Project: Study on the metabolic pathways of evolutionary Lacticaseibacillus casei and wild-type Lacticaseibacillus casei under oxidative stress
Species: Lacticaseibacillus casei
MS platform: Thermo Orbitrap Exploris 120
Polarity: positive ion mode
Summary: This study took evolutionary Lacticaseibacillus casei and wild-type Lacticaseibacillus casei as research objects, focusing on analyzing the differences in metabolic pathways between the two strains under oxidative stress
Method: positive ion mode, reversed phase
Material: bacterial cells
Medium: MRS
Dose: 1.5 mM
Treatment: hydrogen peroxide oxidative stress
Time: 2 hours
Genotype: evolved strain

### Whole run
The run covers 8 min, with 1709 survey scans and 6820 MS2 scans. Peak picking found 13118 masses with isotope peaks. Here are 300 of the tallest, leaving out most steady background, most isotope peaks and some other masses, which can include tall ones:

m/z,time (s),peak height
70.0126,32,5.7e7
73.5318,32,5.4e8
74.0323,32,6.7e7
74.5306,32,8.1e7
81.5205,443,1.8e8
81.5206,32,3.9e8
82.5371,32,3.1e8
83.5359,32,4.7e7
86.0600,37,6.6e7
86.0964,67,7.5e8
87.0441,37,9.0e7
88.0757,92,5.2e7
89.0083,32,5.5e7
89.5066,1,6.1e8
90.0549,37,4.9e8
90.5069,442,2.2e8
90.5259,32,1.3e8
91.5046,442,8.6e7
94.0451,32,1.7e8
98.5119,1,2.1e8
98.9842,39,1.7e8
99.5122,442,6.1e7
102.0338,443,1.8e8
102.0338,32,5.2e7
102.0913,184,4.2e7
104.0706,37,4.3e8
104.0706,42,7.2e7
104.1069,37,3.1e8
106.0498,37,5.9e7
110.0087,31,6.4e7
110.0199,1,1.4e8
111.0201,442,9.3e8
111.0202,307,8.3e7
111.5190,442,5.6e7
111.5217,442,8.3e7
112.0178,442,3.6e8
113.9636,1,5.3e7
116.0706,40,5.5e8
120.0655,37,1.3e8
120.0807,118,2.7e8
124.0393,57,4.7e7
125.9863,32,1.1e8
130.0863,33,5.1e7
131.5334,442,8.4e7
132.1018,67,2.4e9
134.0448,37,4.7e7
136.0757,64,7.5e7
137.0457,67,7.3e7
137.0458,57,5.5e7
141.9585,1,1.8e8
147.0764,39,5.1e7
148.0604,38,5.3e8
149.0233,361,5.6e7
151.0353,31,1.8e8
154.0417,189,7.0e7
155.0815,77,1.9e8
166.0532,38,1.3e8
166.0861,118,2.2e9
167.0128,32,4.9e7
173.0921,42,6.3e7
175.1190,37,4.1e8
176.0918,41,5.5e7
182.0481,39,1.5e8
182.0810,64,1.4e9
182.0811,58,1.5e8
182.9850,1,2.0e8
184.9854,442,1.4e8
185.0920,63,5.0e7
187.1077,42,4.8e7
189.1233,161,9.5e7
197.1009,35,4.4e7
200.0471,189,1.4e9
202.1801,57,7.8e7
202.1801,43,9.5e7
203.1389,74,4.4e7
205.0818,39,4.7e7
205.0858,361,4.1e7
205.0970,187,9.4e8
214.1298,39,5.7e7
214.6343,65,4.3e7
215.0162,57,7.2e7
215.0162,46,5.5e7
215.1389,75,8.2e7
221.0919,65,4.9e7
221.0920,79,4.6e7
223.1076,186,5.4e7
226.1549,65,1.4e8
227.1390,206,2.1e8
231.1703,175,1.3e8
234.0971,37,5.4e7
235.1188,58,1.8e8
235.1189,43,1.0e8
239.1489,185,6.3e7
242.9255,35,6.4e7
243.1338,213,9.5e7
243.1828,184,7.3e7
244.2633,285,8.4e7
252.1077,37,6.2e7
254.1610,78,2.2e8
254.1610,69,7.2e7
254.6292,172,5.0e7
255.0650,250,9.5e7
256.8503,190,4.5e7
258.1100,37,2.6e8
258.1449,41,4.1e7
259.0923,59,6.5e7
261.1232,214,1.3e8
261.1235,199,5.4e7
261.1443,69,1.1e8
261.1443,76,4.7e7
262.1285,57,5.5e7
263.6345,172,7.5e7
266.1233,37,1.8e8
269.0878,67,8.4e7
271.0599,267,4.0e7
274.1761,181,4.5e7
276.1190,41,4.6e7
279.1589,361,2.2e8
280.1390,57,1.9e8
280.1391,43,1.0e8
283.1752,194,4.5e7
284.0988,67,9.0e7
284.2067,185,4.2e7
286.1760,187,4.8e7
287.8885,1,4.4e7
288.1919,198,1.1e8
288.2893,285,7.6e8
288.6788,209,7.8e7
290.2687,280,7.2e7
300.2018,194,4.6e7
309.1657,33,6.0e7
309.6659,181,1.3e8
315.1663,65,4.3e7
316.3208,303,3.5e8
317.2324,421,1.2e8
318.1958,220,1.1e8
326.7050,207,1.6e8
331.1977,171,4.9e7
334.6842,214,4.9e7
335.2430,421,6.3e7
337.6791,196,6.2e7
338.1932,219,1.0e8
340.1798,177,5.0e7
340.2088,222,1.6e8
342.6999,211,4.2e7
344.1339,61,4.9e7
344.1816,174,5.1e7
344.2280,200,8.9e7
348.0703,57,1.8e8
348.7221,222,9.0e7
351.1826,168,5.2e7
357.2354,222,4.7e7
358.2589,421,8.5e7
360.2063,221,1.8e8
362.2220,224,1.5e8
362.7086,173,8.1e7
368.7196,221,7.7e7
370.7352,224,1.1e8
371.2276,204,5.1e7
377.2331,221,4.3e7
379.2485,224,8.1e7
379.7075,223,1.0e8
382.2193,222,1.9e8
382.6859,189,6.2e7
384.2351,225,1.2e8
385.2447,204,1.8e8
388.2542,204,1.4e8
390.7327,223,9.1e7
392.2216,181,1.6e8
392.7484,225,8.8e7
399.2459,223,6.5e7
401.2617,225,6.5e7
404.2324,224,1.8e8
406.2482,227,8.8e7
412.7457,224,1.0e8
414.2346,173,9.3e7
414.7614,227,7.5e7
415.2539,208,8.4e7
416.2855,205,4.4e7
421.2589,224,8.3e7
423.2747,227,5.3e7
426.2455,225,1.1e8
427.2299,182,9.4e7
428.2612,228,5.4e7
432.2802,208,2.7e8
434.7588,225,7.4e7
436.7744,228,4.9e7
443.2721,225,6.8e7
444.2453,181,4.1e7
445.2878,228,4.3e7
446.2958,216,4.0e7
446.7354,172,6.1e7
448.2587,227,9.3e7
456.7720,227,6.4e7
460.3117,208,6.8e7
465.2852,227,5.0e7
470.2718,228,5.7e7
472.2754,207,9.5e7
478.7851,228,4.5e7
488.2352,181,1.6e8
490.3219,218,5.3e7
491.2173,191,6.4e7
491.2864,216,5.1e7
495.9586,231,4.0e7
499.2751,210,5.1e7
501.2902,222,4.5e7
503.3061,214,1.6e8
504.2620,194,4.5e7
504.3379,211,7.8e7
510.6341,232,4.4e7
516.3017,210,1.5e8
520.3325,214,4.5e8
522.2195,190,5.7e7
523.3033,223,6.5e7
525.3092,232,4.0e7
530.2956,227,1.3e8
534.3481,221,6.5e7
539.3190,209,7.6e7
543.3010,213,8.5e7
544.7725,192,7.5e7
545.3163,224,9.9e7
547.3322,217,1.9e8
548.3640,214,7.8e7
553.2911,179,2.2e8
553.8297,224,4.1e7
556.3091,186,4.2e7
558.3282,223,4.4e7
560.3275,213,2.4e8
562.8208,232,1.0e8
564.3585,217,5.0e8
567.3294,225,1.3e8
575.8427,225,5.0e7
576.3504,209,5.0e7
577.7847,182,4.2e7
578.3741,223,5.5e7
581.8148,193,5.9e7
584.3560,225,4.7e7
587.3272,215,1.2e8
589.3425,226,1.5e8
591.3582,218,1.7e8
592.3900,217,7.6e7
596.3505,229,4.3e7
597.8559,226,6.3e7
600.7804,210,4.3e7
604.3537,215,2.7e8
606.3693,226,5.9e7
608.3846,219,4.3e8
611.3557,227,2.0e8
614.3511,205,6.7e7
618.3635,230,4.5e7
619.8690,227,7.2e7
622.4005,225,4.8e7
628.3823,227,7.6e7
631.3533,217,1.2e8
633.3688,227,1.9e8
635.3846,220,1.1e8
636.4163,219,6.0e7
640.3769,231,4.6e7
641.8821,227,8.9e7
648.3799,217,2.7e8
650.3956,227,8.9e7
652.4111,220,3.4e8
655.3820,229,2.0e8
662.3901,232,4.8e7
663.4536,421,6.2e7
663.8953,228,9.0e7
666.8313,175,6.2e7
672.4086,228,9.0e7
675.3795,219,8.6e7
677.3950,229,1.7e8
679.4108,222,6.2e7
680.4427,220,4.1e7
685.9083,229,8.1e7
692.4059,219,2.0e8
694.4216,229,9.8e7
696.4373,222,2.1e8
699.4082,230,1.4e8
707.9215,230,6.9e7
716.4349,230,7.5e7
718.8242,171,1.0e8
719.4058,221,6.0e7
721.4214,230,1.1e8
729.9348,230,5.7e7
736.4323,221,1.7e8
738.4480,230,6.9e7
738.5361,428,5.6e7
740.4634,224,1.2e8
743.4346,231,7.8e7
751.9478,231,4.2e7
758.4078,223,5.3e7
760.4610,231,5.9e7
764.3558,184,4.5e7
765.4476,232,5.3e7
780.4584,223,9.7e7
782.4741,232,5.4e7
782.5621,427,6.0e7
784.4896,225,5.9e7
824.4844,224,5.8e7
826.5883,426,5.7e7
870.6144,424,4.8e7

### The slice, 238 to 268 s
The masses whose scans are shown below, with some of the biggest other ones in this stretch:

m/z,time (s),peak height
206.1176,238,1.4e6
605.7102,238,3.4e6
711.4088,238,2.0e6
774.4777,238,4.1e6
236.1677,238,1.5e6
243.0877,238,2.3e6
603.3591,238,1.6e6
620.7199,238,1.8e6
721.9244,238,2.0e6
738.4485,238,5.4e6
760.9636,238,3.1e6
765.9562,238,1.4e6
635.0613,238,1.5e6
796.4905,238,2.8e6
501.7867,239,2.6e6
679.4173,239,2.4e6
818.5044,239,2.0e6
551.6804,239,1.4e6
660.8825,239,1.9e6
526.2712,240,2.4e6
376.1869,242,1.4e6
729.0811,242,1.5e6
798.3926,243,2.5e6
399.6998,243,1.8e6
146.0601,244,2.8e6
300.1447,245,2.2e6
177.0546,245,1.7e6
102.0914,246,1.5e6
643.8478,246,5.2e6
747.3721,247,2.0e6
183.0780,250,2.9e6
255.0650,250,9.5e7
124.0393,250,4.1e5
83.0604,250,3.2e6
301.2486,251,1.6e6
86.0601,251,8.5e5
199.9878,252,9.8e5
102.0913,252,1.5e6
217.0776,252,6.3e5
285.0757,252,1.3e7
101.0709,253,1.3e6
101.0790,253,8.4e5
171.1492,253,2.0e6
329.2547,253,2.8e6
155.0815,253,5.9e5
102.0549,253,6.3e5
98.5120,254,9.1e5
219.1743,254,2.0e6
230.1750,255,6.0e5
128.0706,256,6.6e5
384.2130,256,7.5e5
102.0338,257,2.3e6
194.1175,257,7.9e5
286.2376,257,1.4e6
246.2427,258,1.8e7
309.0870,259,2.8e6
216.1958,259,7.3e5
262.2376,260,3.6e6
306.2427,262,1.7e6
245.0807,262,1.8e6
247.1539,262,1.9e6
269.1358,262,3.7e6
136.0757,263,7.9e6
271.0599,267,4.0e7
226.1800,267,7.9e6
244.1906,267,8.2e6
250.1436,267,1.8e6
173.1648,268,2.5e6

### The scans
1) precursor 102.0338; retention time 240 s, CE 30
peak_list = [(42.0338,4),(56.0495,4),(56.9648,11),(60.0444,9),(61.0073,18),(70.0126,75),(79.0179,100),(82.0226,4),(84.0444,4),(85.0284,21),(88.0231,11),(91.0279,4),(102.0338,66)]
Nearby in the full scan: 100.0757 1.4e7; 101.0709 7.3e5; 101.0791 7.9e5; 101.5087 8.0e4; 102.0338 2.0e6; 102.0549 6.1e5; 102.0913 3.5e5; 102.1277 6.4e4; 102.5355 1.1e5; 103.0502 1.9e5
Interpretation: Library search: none. Formula: undetermined.

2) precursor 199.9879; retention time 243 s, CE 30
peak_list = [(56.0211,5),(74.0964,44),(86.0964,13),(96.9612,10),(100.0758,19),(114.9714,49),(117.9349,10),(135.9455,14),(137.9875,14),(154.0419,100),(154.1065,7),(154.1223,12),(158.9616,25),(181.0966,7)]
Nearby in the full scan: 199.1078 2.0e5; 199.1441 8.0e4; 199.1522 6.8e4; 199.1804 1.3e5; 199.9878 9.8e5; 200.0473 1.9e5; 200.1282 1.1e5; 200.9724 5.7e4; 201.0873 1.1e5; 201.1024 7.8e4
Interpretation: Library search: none. Formula: undetermined.

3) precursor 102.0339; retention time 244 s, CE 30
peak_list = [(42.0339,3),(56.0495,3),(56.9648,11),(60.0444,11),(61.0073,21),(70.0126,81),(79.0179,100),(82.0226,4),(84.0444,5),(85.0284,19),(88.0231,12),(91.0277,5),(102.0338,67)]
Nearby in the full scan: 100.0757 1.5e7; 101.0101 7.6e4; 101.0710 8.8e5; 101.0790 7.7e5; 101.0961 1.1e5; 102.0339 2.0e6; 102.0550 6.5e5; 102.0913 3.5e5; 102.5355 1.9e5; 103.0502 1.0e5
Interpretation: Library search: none. Formula: undetermined.

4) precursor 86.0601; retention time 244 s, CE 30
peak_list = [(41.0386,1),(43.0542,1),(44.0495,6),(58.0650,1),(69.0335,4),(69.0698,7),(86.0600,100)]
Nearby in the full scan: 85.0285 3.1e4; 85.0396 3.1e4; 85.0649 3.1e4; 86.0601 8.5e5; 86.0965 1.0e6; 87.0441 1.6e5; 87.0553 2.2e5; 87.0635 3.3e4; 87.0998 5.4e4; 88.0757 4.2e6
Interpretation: Likely formula C4H7NO ([M+H]+, ion C4H8NO+). The spectrum may be mixed.
Peaks:
86.0600: precursor
69.0335: C4H5O+ (loss of NH3)
58.0650: C3H8N+ (loss of CO)
44.0495: C2H6N+ (loss of C2H2O)
43.0542: C3H7+ (loss of HNCO)
41.0386: C3H5+ (loss of CH3NO)

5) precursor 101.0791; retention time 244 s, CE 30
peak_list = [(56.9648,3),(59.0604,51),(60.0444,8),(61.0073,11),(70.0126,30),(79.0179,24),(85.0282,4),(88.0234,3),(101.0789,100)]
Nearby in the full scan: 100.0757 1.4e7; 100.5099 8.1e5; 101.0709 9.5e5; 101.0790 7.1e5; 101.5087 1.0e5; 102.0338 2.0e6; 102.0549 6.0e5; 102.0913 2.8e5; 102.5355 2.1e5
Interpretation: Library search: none. Formula: undetermined. The spectrum may be mixed.

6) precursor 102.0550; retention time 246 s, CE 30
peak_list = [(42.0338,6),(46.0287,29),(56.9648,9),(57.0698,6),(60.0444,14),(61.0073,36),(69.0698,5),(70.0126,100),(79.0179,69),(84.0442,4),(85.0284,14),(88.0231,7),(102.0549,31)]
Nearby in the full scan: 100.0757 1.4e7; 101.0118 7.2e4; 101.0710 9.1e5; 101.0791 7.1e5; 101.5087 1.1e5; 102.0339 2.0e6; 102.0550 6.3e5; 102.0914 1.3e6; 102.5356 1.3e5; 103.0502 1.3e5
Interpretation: Likely formula C4H7NO2 ([M+H]+, ion C4H8NO2+). Much of the strong signal is not assigned to this ion. The spectrum may be mixed.

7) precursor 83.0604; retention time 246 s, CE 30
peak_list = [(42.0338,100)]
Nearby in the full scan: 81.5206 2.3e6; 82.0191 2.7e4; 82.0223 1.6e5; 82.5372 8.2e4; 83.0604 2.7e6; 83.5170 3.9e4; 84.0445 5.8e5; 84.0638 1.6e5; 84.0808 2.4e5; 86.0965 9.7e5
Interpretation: Ion formula C4H7N2+; adduct and structure open.
Peaks:
42.0338: C2H4N+ (loss of C2H3N)

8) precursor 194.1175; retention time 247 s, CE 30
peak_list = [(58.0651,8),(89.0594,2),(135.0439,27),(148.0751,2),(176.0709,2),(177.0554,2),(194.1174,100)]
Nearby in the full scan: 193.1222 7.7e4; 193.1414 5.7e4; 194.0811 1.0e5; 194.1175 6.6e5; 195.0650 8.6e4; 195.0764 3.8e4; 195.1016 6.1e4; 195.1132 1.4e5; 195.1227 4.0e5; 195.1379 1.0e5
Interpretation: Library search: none. Formula: undetermined. Losses from the precursor: C3H9N to 135.0439. Low-mass fragments fit 89.0594 C4H9O2+, 58.0651 C3H8N+.

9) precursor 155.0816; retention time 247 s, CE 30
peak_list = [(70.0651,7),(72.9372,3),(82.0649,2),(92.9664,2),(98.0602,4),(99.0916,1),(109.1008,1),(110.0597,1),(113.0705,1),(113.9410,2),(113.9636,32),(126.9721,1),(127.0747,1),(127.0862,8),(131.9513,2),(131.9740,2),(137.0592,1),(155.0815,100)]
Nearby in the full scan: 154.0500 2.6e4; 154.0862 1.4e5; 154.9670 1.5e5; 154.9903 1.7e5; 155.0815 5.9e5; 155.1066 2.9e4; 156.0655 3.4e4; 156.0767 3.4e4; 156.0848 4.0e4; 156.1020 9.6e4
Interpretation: Ion formula C7H11N2O2+; adduct and structure open.

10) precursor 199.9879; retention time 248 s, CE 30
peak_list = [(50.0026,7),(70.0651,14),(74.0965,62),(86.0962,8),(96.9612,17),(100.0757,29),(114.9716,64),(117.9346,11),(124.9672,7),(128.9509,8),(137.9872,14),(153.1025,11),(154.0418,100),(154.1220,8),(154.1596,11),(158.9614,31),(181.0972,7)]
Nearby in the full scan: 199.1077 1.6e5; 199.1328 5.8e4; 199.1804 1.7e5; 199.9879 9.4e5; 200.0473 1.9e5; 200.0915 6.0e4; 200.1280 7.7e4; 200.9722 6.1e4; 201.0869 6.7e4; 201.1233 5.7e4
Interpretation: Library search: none. Formula: undetermined.

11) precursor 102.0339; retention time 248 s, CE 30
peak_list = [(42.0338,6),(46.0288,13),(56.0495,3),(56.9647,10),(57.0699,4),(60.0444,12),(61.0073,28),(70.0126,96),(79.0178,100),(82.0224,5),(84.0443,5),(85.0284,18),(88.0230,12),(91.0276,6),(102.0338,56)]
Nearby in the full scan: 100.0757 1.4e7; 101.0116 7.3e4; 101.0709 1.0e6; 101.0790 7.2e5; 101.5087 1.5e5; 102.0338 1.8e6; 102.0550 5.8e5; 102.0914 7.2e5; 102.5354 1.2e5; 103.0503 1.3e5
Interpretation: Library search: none. Formula: undetermined. The spectrum may be mixed.

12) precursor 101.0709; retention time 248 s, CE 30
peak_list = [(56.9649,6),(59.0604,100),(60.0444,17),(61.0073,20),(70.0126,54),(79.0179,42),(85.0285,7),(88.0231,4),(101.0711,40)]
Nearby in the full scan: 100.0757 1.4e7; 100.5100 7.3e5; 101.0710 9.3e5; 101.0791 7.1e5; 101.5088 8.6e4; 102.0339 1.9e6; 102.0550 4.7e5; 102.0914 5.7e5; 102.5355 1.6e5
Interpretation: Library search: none. Formula: undetermined. Losses from the precursor: C2H2O to 59.0604. Low-mass fragments fit 60.0444 C2H6NO+, 59.0604 C2H7N2+. The spectrum may be mixed.

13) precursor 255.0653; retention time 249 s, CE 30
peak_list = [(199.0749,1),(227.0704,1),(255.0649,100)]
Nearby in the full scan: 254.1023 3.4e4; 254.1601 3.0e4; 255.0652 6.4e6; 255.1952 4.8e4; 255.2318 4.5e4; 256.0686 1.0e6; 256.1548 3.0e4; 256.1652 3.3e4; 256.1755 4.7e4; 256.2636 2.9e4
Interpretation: [M+H]+ of C15H10O4; a weak lead is Daidzein, O=c1c(-c2ccc(O)cc2)coc2cc(O)ccc12 or something close to it.
Chance of each structure for C15H10O4 [M+H]+:
Daidzein, O=c1c(-c2ccc(O)cc2)coc2cc(O)ccc12: 0.46
Hispidol, O=C1C(=Cc2ccc(O)cc2)Oc2cc(O)ccc21: 0.05
8,4'-Dihydroxyisoflavone, O=c1c(-c2ccc(O)cc2)coc2c(O)cccc12: 0.04
something else: 0.45
Peaks:
255.0649: precursor
227.0704: C14H11O3+ (loss of CO)
199.0749: C13H11O2+ (loss of C2O2)

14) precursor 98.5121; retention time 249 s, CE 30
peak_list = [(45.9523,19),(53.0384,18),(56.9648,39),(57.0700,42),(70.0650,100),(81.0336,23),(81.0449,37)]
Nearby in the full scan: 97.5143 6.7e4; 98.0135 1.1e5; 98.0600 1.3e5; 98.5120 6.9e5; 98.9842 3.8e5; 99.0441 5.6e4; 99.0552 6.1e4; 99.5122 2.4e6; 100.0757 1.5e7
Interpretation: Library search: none. Formula: undetermined. The spectrum may be mixed.

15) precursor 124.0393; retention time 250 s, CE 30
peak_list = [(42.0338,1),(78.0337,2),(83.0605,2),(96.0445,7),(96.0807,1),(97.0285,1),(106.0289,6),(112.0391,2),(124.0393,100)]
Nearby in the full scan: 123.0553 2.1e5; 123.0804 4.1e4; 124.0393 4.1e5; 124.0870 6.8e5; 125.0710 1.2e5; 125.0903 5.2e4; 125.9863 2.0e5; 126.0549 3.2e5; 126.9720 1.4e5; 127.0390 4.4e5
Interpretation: Tentatively Picolinic acid, O=C(O)c1ccccn1 (C6H5NO2, [M+H]+). Likely class: Pyridines and derivatives. The spectrum may be mixed.
Chance of each structure for C6H5NO2 [M+H]+:
Picolinic acid, O=C(O)c1ccccn1: 0.64
something else: 0.36
Peaks:
124.0393: precursor
106.0289: C6H4NO+ (loss of H2O)
97.0285: C5H5O2+ (loss of HCN)
96.0445: C5H6NO+ (loss of CO)
78.0337: C5H4N+ (loss of CH2O2)
42.0338: C2H4N+ (loss of C4H2O2)

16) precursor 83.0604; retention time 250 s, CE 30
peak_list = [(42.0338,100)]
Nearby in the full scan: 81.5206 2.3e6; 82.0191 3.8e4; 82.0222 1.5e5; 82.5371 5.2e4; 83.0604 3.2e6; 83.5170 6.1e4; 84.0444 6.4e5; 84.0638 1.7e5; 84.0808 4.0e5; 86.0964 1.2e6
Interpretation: Ion formula C4H7N2+; adduct and structure open.
Peaks:
42.0338: C2H4N+ (loss of C2H3N)

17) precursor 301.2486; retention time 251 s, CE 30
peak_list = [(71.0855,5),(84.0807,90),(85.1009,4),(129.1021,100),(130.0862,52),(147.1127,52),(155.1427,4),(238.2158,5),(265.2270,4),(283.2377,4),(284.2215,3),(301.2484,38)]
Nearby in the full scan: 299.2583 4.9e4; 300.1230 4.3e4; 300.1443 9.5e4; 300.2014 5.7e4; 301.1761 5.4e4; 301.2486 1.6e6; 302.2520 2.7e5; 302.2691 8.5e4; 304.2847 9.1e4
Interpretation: Tentatively Lys-C10:0, CCCCCCCCCC(=O)NC(CCCCN)C(=O)O (C16H32N2O3, [M+H]+).
Chance of each structure for C16H32N2O3 [M+H]+:
Lys-C10:0, CCCCCCCCCC(=O)NC(CCCCN)C(=O)O: 0.65
something else: 0.35
Peaks:
301.2484: precursor
265.2270: C16H29N2O+ (loss of 2 H2O)
238.2158: C15H28NO+ (loss of CH5NO2)
155.1427: C10H19O+
147.1127: C6H15N2O2+
130.0862: C6H12NO2+
129.1021: C6H13N2O+
84.0807: C5H10N+
71.0855: C5H11+

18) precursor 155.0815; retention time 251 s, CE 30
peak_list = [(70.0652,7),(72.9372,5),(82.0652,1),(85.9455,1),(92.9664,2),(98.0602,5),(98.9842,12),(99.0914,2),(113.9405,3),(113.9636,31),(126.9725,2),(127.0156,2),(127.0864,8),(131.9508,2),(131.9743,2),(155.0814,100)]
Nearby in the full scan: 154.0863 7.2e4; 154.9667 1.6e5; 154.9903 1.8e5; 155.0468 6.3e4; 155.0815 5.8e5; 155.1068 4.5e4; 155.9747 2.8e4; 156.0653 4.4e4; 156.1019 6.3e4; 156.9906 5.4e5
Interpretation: Ion formula C7H11N2O2+; adduct and structure open.

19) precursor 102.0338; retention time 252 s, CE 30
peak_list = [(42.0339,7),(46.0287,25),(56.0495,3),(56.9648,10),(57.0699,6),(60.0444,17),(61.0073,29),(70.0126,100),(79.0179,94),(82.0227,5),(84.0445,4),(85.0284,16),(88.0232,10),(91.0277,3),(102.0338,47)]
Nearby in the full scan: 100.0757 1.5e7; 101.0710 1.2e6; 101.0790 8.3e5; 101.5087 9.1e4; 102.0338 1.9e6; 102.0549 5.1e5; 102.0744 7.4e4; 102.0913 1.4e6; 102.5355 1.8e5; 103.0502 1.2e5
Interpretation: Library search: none. Formula: undetermined. The spectrum may be mixed.

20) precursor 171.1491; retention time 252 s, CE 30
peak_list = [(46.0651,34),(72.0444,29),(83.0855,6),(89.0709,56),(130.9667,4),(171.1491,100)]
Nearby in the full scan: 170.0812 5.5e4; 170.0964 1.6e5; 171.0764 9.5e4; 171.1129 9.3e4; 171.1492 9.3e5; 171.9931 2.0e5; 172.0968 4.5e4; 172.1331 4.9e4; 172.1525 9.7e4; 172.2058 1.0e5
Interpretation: [M+H]+ of C9H18N2O, probably 3-Cyclohexyl-1,1-dimethylurea, CN(C)C(=O)NC1CCCCC1. Likely class: Organic carbonic acids and derivatives.
Chance of each structure for C9H18N2O [M+H]+:
3-Cyclohexyl-1,1-dimethylurea, CN(C)C(=O)NC1CCCCC1: 0.90
something else: 0.10
Peaks:
171.1491: precursor
89.0709: C3H9N2O+ (loss of C6H10)
83.0855: C6H11+ (piece *C1CCCCC1)
72.0444: C3H6NO+ (loss of C6H13N)
46.0651: C2H8N+

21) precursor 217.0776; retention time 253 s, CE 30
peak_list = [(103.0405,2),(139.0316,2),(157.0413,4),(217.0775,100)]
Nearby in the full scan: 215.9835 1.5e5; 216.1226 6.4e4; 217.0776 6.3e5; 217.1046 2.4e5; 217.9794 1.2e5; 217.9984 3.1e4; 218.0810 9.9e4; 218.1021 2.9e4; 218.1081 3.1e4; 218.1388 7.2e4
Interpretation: Ion formula C13H14OP+; adduct and structure open. A better scan would help confirm this.

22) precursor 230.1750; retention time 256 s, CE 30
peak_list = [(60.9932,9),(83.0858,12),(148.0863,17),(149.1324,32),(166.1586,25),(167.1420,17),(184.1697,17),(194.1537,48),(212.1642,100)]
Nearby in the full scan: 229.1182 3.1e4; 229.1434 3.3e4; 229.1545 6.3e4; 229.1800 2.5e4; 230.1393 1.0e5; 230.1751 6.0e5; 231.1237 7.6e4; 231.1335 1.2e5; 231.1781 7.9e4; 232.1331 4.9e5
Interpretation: Likely formula C12H23NO3 ([M+H]+, ion C12H24NO3+). Likely class: Fatty Acyls.
Chance of each structure for C12H23NO3 [M+H]+:
12-amino-12-oxododecanoic acid, NC(=O)CCCCCCCCCCC(=O)O (in silico): 0.21
something else: 0.79
Peaks:
212.1642: C12H22NO2+ (loss of H2O)
194.1537: C12H20NO+ (loss of 2 H2O)
184.1697: C11H22NO+ (loss of CH2O2)
167.1420: C11H19O+ (loss of CH5NO2)
166.1586: C11H20N+ (loss of CH2O2 + H2O)
149.1324: C11H17+
83.0858: C6H11+

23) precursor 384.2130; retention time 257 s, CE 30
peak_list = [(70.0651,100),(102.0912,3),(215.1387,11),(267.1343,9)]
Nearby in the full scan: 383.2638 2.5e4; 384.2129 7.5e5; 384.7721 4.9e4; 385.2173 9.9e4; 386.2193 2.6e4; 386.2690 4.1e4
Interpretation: Likely formula C18H29N3O6 ([M+H]+, ion C18H30N3O6+).
Peaks:
267.1343: C13H19N2O4+
215.1387: C10H19N2O3+
70.0651: C4H8N+

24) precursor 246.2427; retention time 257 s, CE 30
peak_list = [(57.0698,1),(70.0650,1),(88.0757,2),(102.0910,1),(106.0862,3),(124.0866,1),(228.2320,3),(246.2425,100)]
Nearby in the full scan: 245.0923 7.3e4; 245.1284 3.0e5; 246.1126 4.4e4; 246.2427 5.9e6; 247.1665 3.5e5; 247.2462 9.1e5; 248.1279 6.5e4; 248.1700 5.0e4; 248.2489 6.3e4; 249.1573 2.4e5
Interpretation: Ion formula C14H32NO2+; adduct and structure open.
Peaks:
246.2425: precursor
228.2320: C14H30NO+ (loss of H2O)
57.0698: C4H9+

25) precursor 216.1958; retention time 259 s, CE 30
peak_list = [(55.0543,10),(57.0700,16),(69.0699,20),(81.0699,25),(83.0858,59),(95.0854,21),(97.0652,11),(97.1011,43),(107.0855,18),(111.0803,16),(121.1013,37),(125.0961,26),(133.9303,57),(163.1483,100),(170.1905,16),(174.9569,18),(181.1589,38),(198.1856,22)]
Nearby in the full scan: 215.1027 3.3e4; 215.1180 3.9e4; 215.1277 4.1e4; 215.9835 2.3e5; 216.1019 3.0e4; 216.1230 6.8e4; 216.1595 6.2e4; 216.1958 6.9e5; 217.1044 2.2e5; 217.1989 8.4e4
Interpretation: Ion formula C12H26NO2+; adduct and structure open.
Peaks:
198.1856: C12H24NO+ (loss of H2O)
181.1589: C12H21O+ (loss of H2O + NH3)
170.1905: C11H24N+ (loss of CH2O2)
163.1483: C12H19+ (loss of 2 H2O + NH3)
121.1013: C9H13+
111.0803: C7H11O+
107.0855: C8H11+
97.1011: C7H13+
97.0652: C6H9O+
95.0854: C7H11+
83.0858: C6H11+
81.0699: C6H9+
69.0699: C5H9+
57.0700: C4H9+
55.0543: C4H7+

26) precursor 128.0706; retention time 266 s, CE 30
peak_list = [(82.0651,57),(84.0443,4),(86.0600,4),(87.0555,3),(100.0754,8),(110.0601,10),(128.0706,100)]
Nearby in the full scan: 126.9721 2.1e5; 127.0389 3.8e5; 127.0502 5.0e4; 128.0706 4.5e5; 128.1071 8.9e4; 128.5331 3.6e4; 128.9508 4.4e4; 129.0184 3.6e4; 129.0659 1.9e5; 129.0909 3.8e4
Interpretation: Ion formula C6H10NO2+; adduct and structure open.
Peaks:
128.0706: precursor
110.0601: C6H8NO+ (loss of H2O)
100.0754: C5H10NO+ (loss of CO)
86.0600: C4H8NO+ (loss of C2H2O)
84.0443: C4H6NO+ (loss of C2H4O)
82.0651: C5H8N+ (loss of CH2O2)

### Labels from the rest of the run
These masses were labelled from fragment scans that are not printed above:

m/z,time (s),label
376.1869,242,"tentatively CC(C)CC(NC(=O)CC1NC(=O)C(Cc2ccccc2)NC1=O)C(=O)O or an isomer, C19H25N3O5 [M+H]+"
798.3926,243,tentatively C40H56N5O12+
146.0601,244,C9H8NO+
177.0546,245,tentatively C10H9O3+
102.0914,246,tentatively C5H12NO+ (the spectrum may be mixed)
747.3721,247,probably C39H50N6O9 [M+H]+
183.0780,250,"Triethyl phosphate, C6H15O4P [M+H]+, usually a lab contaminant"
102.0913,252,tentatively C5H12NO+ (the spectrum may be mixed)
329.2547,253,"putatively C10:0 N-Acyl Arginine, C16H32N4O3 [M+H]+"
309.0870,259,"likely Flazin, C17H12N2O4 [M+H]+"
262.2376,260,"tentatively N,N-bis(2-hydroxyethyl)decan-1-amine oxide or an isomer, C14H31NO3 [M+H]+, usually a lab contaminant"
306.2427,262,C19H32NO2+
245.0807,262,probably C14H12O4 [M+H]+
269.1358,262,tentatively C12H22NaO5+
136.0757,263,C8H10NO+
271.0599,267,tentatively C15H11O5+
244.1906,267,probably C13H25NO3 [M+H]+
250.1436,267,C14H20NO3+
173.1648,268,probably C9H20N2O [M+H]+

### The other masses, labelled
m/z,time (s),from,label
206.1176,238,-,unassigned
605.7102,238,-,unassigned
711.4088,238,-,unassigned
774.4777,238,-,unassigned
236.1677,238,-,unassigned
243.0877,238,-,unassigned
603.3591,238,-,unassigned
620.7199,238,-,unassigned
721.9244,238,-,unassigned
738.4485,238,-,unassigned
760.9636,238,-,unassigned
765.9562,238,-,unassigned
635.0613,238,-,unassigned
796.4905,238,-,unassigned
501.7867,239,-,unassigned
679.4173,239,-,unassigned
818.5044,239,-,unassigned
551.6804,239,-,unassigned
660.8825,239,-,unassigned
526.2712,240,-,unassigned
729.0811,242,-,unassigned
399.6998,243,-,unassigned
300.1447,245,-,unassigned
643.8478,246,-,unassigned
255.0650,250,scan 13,"tentatively Daidzein or an isomer, C15H10O4 [M+H]+"
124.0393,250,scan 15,"tentatively Picolinic acid, C6H5NO2 [M+H]+ (the spectrum may be mixed)"
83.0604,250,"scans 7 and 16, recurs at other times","C4H7N2+ (perhaps background, or a peak's tail)"
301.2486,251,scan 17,"tentatively Lys-C10:0, C16H32N2O3 [M+H]+"
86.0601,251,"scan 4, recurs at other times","probably C4H7NO [M+H]+ (the spectrum may be mixed) (perhaps background, or a peak's tail)"
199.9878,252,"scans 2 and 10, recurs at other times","unassigned (perhaps background, or a peak's tail)"
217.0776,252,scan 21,probably C13H14OP+
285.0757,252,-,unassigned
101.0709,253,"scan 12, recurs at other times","unassigned (perhaps background, or a peak's tail)"
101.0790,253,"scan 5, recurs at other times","unassigned (perhaps background, or a peak's tail)"
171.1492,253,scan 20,"likely 3-Cyclohexyl-1,1-dimethylurea, C9H18N2O [M+H]+"
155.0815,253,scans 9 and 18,probably C7H11N2O2+
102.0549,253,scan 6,probably C4H7NO2 [M+H]+ (the spectrum may be mixed)
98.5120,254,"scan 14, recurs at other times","unassigned (perhaps background, or a peak's tail)"
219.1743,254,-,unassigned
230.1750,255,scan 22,probably C12H23NO3 [M+H]+
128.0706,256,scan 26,C6H10NO2+
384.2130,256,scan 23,probably C18H29N3O6 [M+H]+
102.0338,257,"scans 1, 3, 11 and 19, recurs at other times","unassigned (perhaps background, or a peak's tail)"
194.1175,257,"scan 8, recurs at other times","unassigned (perhaps background, or a peak's tail)"
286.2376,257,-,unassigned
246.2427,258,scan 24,C14H32NO2+
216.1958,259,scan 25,C12H26NO2+
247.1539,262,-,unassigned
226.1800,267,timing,probably [M+H-H2O]+ of the molecule that gives 244.1906 (C13H25NO3)

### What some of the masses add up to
- At 267 s, 2 masses probably come from one molecule, C13H25NO3: 244.1906 [M+H]+ and 226.1800 [M+H-H2O]+.